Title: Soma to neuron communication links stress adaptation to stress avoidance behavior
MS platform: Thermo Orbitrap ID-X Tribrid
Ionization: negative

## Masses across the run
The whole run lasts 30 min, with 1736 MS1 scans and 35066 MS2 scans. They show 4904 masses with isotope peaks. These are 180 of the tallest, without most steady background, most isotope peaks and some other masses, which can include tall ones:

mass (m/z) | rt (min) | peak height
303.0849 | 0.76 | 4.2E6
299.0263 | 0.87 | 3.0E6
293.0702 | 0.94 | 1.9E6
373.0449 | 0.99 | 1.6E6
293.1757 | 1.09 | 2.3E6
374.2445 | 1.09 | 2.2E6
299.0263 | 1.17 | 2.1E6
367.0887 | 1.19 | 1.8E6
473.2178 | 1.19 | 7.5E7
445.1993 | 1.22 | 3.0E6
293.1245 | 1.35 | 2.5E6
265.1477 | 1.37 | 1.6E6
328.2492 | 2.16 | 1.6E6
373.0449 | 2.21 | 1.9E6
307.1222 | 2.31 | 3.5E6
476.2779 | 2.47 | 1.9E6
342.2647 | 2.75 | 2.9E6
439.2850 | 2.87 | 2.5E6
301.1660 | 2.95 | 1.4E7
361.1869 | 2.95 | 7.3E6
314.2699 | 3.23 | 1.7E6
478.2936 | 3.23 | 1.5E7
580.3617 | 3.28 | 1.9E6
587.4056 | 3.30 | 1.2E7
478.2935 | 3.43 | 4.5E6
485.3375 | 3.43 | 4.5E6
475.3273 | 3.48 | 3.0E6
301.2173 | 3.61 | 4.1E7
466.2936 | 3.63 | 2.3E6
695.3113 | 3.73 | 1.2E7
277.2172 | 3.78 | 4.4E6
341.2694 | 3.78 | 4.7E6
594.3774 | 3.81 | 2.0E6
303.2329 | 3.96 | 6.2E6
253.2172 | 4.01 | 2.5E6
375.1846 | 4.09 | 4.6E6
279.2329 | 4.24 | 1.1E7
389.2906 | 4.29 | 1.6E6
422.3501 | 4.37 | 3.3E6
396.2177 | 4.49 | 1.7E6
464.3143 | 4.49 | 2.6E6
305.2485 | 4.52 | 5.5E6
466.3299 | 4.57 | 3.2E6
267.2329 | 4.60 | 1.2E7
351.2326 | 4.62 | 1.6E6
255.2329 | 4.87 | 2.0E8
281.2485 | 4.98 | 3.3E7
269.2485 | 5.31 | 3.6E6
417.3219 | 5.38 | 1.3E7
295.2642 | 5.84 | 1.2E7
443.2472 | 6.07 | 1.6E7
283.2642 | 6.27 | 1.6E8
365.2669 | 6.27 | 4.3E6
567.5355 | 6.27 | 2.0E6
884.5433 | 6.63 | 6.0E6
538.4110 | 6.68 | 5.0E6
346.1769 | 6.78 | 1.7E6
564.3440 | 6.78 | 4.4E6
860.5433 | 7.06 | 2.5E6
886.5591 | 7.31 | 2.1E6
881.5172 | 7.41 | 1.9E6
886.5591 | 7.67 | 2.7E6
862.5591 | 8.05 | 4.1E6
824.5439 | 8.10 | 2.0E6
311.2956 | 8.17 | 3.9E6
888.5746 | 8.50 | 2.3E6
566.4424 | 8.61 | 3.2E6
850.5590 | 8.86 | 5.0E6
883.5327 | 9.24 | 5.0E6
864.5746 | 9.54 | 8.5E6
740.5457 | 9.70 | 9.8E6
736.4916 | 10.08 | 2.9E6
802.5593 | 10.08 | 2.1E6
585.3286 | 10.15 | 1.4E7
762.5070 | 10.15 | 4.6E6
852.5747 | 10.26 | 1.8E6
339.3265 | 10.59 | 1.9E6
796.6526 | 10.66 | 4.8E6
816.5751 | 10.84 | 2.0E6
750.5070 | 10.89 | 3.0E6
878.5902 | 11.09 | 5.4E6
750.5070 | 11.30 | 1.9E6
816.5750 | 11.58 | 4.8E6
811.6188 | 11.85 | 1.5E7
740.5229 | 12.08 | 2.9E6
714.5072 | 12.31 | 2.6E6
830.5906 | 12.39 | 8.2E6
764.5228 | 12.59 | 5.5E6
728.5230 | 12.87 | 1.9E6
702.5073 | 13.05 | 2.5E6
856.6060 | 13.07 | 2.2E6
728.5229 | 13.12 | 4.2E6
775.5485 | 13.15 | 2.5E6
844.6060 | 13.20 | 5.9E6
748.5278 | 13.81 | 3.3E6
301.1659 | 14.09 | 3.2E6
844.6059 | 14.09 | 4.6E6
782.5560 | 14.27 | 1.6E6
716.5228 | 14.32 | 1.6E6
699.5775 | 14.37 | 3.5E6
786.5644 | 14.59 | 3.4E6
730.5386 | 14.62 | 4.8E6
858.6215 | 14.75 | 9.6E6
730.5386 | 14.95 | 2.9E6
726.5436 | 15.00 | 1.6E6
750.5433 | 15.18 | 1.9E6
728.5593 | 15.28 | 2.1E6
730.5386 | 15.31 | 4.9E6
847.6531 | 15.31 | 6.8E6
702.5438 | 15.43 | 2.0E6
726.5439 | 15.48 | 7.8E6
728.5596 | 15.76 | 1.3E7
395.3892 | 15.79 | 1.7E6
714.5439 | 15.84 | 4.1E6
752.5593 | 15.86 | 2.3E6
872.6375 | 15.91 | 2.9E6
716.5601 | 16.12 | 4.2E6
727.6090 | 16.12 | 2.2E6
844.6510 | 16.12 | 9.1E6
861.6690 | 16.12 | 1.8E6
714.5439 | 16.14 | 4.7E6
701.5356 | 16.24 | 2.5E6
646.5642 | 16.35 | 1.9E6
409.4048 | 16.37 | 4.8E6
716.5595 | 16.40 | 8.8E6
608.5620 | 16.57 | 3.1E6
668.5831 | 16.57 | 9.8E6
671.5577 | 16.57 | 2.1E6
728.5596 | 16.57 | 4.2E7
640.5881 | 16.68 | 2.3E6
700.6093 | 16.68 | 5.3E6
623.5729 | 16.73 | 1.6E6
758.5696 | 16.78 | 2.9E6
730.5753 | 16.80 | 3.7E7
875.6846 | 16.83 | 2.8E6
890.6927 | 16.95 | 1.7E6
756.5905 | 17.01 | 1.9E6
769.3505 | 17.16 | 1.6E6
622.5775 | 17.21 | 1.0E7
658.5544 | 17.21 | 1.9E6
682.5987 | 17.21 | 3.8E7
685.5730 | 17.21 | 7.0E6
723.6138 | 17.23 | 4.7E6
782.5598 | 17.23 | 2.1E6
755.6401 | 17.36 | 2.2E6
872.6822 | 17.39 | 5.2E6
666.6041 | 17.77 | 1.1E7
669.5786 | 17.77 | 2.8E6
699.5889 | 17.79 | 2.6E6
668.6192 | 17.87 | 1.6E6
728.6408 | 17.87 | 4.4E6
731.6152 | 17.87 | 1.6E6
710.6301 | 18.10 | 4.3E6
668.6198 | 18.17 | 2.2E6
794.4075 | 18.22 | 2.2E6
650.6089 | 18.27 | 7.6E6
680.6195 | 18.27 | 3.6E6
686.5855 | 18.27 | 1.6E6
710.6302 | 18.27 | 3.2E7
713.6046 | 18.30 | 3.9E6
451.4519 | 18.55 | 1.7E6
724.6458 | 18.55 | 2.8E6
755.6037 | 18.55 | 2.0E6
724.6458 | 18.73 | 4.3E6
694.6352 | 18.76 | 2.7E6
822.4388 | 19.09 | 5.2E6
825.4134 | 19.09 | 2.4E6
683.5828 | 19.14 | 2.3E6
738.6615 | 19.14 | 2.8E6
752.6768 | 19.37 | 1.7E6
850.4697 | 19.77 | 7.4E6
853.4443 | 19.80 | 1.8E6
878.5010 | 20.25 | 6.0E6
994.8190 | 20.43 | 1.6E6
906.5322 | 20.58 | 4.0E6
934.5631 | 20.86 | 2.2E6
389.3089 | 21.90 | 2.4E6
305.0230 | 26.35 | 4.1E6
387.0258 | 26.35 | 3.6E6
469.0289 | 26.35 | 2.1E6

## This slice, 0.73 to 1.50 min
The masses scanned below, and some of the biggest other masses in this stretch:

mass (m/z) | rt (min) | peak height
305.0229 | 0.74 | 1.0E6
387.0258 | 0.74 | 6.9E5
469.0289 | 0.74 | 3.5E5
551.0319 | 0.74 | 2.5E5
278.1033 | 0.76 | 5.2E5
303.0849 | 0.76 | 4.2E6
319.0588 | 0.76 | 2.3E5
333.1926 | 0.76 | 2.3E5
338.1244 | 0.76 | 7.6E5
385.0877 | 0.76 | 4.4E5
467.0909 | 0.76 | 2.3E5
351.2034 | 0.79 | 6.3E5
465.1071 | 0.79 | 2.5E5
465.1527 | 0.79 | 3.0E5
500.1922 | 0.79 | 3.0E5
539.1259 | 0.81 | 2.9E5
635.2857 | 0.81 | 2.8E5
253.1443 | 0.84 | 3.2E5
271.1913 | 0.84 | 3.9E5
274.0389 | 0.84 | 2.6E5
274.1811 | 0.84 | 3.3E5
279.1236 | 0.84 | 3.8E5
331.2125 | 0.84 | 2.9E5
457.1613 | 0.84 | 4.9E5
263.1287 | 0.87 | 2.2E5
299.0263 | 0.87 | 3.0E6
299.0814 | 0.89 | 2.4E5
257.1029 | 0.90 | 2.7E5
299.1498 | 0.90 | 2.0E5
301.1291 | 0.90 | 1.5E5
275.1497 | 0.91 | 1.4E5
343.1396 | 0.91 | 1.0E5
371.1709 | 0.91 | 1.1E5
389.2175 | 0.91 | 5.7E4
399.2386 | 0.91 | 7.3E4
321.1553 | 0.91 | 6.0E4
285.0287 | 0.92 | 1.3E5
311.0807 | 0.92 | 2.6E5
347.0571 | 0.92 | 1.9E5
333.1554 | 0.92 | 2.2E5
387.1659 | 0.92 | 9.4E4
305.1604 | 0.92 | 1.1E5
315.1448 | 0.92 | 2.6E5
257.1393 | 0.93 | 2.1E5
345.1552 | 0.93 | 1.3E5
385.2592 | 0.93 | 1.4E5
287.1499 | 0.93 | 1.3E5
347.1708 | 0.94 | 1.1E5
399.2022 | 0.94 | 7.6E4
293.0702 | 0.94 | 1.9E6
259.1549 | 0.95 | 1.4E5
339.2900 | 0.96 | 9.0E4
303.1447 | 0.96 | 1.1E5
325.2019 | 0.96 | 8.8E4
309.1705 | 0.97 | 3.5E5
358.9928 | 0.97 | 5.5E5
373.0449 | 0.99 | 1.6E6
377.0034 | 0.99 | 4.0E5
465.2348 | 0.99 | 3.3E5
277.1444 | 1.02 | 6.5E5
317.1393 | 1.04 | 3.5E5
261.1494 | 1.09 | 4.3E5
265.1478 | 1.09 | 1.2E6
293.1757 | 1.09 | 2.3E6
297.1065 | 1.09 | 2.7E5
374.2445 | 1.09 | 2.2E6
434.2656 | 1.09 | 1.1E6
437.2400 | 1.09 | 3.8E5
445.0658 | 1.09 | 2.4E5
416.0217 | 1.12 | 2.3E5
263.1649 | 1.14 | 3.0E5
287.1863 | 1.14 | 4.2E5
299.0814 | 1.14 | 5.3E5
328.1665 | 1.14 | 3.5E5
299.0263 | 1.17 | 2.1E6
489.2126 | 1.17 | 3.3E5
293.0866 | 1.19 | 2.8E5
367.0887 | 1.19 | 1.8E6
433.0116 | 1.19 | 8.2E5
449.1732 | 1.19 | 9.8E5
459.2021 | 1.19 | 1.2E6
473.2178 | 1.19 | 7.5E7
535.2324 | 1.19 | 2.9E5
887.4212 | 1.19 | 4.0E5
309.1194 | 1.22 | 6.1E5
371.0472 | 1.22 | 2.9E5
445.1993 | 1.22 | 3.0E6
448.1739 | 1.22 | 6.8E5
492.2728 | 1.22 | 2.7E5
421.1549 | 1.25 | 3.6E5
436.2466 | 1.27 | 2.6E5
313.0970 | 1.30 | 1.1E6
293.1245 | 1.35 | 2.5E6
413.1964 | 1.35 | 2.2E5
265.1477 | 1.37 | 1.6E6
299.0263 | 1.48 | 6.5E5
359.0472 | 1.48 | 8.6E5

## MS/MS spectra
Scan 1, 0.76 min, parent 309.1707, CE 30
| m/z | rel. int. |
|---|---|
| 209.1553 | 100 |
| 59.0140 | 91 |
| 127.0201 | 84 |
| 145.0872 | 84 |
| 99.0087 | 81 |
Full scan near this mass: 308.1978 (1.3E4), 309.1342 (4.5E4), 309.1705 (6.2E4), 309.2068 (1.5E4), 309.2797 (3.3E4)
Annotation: The ion is C17H25O5-.
Peak formulas, by exact mass:
59.0140 C2H3O2-
99.0087 C4H3O3-
145.0872 C7H13O3-
209.1553 C13H21O2-

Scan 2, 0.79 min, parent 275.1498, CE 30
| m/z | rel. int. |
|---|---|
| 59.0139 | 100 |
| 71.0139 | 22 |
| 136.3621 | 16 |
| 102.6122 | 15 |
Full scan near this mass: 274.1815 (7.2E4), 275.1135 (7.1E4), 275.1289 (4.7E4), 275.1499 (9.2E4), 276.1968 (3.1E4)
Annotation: Ion C13H23O6-, likely [M-H]- of C13H24O6; structure open. This scan alone may not settle the call. The spectrum may be mixed.
Peak formulas, by exact mass:
59.0139 C2H3O2-
71.0139 C3H3O2-

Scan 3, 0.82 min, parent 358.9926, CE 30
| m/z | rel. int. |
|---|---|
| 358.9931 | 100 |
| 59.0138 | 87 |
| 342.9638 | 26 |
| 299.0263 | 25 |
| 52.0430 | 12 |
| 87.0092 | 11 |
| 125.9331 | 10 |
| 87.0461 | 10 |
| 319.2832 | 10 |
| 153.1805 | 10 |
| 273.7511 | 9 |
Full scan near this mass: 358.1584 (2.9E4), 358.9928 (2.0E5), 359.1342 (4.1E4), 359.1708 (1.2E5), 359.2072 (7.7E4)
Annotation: Unknown. The spectrum may be mixed.

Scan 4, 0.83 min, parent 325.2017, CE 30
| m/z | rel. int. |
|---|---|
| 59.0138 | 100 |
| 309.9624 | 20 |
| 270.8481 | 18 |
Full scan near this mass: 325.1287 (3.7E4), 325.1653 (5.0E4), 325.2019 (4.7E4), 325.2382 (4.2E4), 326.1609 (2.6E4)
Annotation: The ion is C18H29O5-.
Peak formulas, by exact mass:
59.0138 C2H3O2-

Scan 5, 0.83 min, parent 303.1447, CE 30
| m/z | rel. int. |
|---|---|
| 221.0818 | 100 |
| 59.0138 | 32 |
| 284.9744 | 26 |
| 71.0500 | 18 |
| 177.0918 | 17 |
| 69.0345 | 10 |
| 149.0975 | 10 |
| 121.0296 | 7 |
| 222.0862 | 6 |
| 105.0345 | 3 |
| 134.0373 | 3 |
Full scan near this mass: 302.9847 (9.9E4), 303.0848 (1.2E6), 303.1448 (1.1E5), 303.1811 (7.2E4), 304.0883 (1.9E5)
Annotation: Ion formula probably C14H23O7-. This scan alone may not settle the call. The spectrum may be mixed.
Peak formulas, by exact mass:
59.0138 C2H3O2-
69.0345 C4H5O-
71.0500 C4H7O-
121.0296 C7H5O2-
149.0975 C10H13O-
177.0918 C11H13O2-
221.0818 C12H13O4-

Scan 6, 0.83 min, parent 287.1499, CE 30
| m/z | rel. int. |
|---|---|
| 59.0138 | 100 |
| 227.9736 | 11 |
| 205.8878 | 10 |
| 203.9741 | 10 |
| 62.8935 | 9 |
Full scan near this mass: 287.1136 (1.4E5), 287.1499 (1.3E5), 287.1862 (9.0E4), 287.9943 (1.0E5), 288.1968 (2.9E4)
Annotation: Ion formula probably C14H23O6-. The spectrum may be mixed.
Peak formulas, by exact mass:
59.0138 C2H3O2-

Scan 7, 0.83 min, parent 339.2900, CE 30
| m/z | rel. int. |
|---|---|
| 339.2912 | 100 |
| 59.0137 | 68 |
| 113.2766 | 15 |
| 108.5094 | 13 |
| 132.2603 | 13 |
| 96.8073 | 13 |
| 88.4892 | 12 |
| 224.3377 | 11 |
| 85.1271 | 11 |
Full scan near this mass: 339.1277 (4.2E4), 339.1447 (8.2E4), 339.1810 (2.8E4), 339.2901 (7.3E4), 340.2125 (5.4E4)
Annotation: Ion formula probably C21H39O3-. This scan alone may not settle the call. The spectrum may be mixed.

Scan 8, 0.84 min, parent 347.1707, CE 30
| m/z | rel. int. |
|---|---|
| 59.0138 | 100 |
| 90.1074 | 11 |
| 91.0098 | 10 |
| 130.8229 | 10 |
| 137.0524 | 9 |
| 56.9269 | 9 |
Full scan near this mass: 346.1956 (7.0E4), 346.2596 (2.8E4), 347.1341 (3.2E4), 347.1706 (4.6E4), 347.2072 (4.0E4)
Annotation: Ion formula probably C16H27O8-. The spectrum may be mixed.
Peak formulas, by exact mass:
59.0138 C2H3O2-

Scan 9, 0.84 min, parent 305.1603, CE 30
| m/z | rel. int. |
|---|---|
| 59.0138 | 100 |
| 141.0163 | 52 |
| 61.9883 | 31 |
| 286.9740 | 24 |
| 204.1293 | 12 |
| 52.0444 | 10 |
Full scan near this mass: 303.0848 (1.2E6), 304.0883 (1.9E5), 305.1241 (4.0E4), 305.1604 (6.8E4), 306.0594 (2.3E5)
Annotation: The ion is C14H25O7-. This scan alone may not settle the call. Some main peaks are unassigned, so the spectrum may be mixed. The spectrum may be mixed.

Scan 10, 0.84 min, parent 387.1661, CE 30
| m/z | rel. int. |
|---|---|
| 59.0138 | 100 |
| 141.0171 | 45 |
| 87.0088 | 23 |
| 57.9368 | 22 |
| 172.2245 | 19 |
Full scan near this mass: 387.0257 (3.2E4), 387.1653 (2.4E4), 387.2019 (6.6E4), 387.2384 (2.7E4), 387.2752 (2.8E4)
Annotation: Ion formula probably C18H27O9-. This scan alone may not settle the call. The spectrum may be mixed.
Peak formulas, by exact mass:
59.0138 C2H3O2-
87.0088 C3H3O3-

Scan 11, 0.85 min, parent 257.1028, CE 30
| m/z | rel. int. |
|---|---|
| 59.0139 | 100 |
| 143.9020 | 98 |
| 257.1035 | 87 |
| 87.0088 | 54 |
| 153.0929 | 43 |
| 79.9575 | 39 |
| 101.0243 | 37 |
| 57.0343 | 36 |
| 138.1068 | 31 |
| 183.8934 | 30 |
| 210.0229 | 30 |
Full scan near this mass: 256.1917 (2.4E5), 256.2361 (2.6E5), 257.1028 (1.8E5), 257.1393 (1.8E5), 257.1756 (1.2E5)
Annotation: Ion formula probably C12H17O6-. The spectrum may be mixed.
Structure candidates for C12H18O6 [M-H]-, most likely first:
8alpha-Acetoxy-5alpha-hydroxy-7-oxodecan-10-olide, CC(=O)OC1CC(C)OC(=O)CCC(O)CC1=O 0.16
other 0.84
Peak formulas, by exact mass:
57.0343 C3H5O-
59.0139 C2H3O2-
87.0088 C3H3O3-
101.0243 C4H5O3-
153.0929 C9H13O2-
257.1035 C12H17O6- precursor

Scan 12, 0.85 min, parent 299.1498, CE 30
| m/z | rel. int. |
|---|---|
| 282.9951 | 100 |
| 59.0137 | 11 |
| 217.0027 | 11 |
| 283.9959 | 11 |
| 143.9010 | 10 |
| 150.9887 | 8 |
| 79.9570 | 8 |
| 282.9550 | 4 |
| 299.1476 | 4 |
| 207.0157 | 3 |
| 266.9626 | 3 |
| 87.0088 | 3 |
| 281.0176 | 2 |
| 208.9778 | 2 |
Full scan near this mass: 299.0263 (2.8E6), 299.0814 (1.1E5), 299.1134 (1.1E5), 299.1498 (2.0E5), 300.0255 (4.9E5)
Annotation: Ion formula probably C15H23O6-. This ion alone may not settle the call. The spectrum may be mixed.

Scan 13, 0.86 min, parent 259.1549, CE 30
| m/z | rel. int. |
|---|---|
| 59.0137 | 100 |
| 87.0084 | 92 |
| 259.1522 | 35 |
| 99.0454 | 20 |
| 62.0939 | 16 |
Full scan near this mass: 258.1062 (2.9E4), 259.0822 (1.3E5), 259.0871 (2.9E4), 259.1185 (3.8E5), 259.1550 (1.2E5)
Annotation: The ion is C13H23O5-.
Peak formulas, by exact mass:
59.0137 C2H3O2-
87.0084 C3H3O3-
99.0454 C5H7O2-
259.1522 C13H23O5- precursor

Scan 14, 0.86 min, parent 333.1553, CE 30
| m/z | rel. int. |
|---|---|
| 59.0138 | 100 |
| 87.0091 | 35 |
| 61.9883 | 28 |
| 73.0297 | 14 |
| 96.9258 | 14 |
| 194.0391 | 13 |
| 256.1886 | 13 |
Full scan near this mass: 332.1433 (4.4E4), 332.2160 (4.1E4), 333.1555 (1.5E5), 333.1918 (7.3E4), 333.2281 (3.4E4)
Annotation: Ion formula probably C15H25O8-. This scan alone may not settle the call.
Peak formulas, by exact mass:
59.0138 C2H3O2-
73.0297 C3H5O2-
87.0091 C3H3O3-

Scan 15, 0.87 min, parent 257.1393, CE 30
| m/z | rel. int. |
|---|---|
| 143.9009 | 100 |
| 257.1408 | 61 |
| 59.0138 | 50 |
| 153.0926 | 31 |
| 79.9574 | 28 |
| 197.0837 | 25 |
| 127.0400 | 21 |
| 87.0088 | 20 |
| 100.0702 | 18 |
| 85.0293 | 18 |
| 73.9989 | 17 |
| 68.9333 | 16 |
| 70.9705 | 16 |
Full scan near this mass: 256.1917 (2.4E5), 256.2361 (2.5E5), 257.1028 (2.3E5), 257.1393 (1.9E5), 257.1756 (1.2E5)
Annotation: Ion formula probably C13H21O5-. This scan alone may not settle the call. The spectrum may be mixed.

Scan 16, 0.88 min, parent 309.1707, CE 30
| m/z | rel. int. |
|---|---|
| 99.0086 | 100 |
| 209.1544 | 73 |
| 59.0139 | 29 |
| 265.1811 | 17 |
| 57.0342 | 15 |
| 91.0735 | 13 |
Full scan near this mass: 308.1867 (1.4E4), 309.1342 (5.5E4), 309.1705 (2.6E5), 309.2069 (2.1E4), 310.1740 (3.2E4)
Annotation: Ion formula probably C17H25O5-.
Peak formulas, by exact mass:
57.0342 C3H5O-
59.0139 C2H3O2-
99.0086 C4H3O3-
209.1544 C13H21O2-
265.1811 C16H25O3- (loss of CO2)

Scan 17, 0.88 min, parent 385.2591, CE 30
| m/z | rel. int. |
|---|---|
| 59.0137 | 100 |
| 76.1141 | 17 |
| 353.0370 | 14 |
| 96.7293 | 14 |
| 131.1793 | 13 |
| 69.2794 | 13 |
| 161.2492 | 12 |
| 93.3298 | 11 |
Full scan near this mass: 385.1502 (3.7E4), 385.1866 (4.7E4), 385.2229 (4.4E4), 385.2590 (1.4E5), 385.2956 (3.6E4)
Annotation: The ion is C21H37O6-. This scan alone may not settle the call. The spectrum may be mixed.
Peak formulas, by exact mass:
59.0137 C2H3O2-

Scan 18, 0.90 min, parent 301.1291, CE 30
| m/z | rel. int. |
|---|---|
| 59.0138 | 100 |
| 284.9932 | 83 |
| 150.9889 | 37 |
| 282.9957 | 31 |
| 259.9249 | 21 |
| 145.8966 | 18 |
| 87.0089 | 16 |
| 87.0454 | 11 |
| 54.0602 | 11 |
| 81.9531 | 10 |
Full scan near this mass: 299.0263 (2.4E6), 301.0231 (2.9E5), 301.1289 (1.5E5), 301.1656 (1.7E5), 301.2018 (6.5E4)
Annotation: Ion formula probably C14H21O7-. This scan alone may not settle the call. The spectrum may be mixed.
Peak formulas, by exact mass:
59.0138 C2H3O2-
87.0089 C3H3O3-
87.0454 C4H7O2-

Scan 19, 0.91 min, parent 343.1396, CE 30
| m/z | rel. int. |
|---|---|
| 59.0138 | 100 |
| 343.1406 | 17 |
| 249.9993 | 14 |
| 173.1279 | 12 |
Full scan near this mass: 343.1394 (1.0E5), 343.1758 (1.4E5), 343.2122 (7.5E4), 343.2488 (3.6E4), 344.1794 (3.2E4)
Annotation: Ion formula probably C16H23O8-. The spectrum may be mixed.
Peak formulas, by exact mass:
59.0138 C2H3O2-
343.1406 C16H23O8- precursor

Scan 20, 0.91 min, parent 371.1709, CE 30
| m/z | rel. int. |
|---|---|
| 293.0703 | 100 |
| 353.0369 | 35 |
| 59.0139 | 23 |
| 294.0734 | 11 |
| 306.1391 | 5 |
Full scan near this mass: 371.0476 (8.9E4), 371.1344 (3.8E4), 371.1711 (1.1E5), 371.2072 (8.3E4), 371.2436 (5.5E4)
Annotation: Ion formula probably C18H27O8-. This scan alone may not settle the call. Some main peaks are unassigned, so the spectrum may be mixed. The spectrum may be mixed.

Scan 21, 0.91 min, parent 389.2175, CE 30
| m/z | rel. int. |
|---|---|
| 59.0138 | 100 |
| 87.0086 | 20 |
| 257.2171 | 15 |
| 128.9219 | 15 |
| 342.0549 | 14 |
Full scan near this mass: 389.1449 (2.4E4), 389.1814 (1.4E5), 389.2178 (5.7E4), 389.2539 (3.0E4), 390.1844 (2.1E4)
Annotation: Ion formula probably C19H33O8-. The spectrum may be mixed.
Peak formulas, by exact mass:
59.0138 C2H3O2-
87.0086 C3H3O3-

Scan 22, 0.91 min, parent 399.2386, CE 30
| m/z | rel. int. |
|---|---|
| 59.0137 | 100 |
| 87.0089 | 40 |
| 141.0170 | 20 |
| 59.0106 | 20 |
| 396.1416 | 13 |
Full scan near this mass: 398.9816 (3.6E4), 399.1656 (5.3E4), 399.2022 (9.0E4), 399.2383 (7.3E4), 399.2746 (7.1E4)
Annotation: Ion formula probably C21H35O7-. The spectrum may be mixed.
Peak formulas, by exact mass:
59.0137 C2H3O2-
87.0089 C3H3O3-

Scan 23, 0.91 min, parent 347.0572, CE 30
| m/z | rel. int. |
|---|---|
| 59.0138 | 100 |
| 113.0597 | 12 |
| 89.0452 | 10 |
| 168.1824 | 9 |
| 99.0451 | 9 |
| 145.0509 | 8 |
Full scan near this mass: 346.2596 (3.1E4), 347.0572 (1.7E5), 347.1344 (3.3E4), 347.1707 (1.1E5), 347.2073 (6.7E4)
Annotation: No annotation. The spectrum may be mixed.

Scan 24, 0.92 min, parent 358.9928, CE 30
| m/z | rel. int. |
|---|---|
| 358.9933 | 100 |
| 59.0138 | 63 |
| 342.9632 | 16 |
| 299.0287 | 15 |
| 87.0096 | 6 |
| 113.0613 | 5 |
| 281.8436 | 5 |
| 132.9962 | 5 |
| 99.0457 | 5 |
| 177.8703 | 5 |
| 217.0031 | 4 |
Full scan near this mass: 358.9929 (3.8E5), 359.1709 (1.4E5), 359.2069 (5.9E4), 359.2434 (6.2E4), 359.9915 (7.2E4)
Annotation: Formula candidates: C9H13O11P2-, score 0.22. The spectrum may be mixed.

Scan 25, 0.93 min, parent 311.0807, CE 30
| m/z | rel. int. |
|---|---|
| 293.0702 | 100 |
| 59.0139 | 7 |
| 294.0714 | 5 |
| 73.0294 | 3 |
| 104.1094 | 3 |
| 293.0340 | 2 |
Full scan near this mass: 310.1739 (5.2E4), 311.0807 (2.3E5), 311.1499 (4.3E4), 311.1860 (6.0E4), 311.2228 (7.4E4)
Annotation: Formula candidates: C11H19O8S-, score 0.09. Losses from the precursor: H2O to 293.0702. The spectrum may be mixed.

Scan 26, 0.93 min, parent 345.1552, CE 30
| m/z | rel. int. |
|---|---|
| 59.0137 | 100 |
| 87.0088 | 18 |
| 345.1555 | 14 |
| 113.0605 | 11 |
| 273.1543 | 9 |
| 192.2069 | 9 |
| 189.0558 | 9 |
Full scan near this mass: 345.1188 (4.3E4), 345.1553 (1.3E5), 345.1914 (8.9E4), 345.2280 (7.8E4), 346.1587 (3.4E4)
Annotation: The ion is C16H25O8-.
Peak formulas, by exact mass:
59.0137 C2H3O2-
87.0088 C3H3O3-
113.0605 C6H9O2-
189.0558 C11H9O3-
345.1555 C16H25O8- precursor

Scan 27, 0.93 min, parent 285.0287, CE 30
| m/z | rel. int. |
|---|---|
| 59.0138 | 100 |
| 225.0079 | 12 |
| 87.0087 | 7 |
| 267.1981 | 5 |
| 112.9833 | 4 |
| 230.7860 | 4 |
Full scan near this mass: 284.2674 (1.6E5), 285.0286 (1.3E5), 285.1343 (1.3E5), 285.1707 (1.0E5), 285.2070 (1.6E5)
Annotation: Unknown. The spectrum may be mixed.

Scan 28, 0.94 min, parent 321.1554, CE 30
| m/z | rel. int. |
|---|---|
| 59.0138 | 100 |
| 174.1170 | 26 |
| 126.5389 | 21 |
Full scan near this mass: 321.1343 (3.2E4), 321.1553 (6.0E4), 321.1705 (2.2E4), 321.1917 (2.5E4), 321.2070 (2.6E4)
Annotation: The ion is C14H25O8-. This scan alone may not settle the call. The spectrum may be mixed.
Peak formulas, by exact mass:
59.0138 C2H3O2-

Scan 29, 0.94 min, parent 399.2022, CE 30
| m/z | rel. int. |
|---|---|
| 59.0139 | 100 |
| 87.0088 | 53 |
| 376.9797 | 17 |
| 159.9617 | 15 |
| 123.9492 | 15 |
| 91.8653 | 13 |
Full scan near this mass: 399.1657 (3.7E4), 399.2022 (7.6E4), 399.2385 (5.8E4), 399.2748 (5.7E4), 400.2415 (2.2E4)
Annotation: Ion formula probably C20H31O8-. The spectrum may be mixed.
Peak formulas, by exact mass:
59.0139 C2H3O2-
87.0088 C3H3O3-

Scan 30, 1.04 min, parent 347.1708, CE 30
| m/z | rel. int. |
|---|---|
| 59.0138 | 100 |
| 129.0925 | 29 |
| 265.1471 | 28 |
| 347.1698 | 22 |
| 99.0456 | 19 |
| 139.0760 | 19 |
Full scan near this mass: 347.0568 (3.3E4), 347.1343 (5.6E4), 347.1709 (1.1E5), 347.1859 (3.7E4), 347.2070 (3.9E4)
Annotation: The ion is C16H27O8-.
Peak formulas, by exact mass:
59.0138 C2H3O2-
99.0456 C5H7O2-
129.0925 C7H13O2-
139.0760 C8H11O2-
347.1698 C16H27O8- precursor

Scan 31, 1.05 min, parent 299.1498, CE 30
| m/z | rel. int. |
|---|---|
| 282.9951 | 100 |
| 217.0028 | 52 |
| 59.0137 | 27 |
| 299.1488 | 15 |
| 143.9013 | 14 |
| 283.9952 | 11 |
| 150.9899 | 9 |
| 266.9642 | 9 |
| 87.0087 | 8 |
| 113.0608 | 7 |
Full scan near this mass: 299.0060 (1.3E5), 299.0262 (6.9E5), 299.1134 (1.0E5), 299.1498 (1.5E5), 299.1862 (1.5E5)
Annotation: Ion formula probably C15H23O6-. This ion alone may not settle the call. The spectrum may be mixed.

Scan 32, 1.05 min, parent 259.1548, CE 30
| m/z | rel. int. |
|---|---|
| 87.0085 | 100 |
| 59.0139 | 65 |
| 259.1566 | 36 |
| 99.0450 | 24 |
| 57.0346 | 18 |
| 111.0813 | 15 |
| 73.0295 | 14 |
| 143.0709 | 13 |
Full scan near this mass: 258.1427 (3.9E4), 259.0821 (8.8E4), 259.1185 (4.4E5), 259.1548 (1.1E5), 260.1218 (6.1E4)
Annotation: The ion is C13H23O5-.
Peak formulas, by exact mass:
57.0346 C3H5O-
59.0139 C2H3O2-
73.0295 C3H5O2-
87.0085 C3H3O3-
99.0450 C5H7O2-
111.0813 C7H11O-
143.0709 C7H11O3-
259.1566 C13H23O5- precursor

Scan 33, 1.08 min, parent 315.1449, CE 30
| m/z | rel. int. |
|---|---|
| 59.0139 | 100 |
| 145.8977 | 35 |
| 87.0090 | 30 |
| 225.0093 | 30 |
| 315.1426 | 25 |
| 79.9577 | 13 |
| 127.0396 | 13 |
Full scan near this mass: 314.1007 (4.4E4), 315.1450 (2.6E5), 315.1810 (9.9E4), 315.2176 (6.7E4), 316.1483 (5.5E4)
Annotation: The ion is C15H23O7-. This scan alone may not settle the call.
Peak formulas, by exact mass:
59.0139 C2H3O2-
87.0090 C3H3O3-
127.0396 C6H7O3-
315.1426 C15H23O7- precursor

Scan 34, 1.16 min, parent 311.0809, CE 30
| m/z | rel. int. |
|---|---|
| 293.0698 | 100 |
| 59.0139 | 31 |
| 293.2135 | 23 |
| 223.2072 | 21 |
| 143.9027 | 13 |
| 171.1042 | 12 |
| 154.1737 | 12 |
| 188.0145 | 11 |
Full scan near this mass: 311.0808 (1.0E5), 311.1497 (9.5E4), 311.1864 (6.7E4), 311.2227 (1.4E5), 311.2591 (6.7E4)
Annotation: Losses from the precursor: H2O to 293.0698. The spectrum may be mixed.

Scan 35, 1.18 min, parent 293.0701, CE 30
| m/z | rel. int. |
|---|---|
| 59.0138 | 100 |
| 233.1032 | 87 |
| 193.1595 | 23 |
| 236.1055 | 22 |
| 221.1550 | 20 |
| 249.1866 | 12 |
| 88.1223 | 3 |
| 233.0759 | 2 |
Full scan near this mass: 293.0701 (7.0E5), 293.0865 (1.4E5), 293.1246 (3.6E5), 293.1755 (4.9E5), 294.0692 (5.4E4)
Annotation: Formula candidates: C11H17O7S-, score 0.30. The spectrum may be mixed.

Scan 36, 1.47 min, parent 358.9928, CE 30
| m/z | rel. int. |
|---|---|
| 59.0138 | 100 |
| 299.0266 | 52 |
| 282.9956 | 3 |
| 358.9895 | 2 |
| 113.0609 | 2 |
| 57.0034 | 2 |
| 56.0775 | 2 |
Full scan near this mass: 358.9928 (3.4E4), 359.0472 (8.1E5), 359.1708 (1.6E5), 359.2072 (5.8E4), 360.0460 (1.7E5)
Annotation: Formula candidates: C13H12ClN2O4S2-, score 0.51. Top candidate: [M-H]- of C13H13ClN2O4S2. If C13H12ClN2O4S2-: fragments: 299.0266 C12H12ClN2O3S-, 59.0138 C2H3O2-. The spectrum may be mixed.

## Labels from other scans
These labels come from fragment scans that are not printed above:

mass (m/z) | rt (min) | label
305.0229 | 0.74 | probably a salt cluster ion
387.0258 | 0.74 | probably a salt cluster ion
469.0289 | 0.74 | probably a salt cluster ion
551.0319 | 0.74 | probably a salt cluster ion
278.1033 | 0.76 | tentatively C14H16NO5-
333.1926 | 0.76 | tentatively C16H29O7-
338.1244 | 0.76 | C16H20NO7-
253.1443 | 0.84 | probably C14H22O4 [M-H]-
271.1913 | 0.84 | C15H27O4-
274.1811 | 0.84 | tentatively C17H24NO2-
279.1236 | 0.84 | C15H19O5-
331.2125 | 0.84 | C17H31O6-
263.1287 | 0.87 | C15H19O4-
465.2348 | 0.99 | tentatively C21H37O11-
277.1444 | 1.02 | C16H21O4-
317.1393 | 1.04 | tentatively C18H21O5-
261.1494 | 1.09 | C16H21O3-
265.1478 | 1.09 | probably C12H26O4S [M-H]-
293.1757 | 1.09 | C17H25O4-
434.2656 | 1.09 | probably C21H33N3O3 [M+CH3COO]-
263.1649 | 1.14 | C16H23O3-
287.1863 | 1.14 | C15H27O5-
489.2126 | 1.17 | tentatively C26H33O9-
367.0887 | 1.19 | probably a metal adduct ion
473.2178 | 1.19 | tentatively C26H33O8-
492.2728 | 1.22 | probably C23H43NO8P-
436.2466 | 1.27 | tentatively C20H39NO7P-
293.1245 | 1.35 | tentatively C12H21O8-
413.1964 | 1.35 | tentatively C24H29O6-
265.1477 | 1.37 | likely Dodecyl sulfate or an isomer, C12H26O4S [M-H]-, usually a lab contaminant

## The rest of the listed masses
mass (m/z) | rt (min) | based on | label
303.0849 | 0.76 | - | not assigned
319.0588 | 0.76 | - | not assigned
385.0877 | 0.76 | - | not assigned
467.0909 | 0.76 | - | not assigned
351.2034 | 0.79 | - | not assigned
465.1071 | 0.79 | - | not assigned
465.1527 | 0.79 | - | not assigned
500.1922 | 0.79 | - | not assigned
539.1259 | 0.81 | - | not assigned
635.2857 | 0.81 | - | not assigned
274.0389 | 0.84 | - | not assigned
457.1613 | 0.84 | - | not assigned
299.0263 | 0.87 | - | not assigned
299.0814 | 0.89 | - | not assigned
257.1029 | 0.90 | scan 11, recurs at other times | tentatively C12H17O6- (the spectrum may be mixed) (perhaps background, or a peak's tail)
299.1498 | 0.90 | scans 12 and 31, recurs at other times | tentatively C15H23O6- (the spectrum may be mixed) (perhaps background, or a peak's tail)
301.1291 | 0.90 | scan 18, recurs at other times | tentatively C14H21O7- (the spectrum may be mixed) (perhaps background, or a peak's tail)
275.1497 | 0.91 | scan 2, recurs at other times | probably C13H24O6 [M-H]- (the spectrum may be mixed) (perhaps background, or a peak's tail)
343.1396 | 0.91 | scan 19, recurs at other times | tentatively C16H23O8- (the spectrum may be mixed) (perhaps background, or a peak's tail)
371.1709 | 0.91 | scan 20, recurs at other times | tentatively C18H27O8- (the spectrum may be mixed) (perhaps background, or a peak's tail)
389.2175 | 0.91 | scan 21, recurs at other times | tentatively C19H33O8- (the spectrum may be mixed) (perhaps background, or a peak's tail)
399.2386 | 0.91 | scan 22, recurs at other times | tentatively C21H35O7- (the spectrum may be mixed) (perhaps background, or a peak's tail)
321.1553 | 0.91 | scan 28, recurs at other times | probably C14H25O8- (the spectrum may be mixed) (perhaps background, or a peak's tail)
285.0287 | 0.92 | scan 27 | not assigned
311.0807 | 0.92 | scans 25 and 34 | not assigned
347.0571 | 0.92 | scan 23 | not assigned
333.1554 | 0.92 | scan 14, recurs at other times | tentatively C15H25O8- (perhaps background, or a peak's tail)
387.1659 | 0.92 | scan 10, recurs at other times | tentatively C18H27O9- (the spectrum may be mixed) (perhaps background, or a peak's tail)
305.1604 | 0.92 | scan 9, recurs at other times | probably C14H25O7- (the spectrum may be mixed) (perhaps background, or a peak's tail)
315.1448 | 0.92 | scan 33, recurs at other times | probably C15H23O7- (perhaps background, or a peak's tail)
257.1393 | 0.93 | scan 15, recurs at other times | tentatively C13H21O5- (the spectrum may be mixed) (perhaps background, or a peak's tail)
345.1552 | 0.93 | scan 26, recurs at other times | C16H25O8- (perhaps background, or a peak's tail)
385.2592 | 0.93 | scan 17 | probably C21H37O6- (the spectrum may be mixed)
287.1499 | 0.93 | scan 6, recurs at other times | tentatively C14H23O6- (the spectrum may be mixed) (perhaps background, or a peak's tail)
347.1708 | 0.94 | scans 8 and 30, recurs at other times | tentatively C16H27O8- (the spectrum may be mixed) (perhaps background, or a peak's tail)
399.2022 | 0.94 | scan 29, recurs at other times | tentatively C20H31O8- (the spectrum may be mixed) (perhaps background, or a peak's tail)
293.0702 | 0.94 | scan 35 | not assigned
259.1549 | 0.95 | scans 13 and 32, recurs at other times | C13H23O5- (perhaps background, or a peak's tail)
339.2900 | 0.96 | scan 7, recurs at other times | tentatively C21H39O3- (the spectrum may be mixed) (perhaps background, or a peak's tail)
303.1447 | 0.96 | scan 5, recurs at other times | tentatively C14H23O7- (the spectrum may be mixed) (perhaps background, or a peak's tail)
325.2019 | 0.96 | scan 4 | C18H29O5-
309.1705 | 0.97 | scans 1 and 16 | C17H25O5-
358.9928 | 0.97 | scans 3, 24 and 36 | not assigned
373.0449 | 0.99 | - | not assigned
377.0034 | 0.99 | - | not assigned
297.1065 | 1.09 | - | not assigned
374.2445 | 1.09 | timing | probably [M-H]- of the molecule that gives 434.2656 (C21H33N3O3)
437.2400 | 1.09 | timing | probably [M+NO3]- of the molecule that gives 434.2656 (C21H33N3O3)
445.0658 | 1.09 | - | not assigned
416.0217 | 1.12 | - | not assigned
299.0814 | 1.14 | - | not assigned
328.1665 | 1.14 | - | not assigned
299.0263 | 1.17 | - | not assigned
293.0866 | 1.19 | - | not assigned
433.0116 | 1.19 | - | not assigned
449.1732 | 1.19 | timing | probably [M+Cl]- of the molecule that gives 473.2178 (tentatively C24H30O6)
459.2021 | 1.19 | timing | probably [M+HCOO]- of the molecule that gives 473.2178 (tentatively C24H30O6)
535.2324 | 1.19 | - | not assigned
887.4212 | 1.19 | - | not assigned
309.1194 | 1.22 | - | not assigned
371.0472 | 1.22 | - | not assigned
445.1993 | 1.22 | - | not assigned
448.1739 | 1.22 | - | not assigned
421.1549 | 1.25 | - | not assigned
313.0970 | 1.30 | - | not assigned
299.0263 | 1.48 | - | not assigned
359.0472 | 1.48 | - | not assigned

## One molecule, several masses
- At 1.09 min, 3 masses probably come from one molecule, C21H33N3O3: 434.2656 [M+CH3COO]-, 374.2445 [M-H]- and 437.2400 [M+NO3]-.
- At 1.19 min, 3 masses probably come from one molecule, C24H30O6: 473.2178 [M+CH3COO]-, 459.2021 [M+HCOO]- and 449.1732 [M+Cl]-.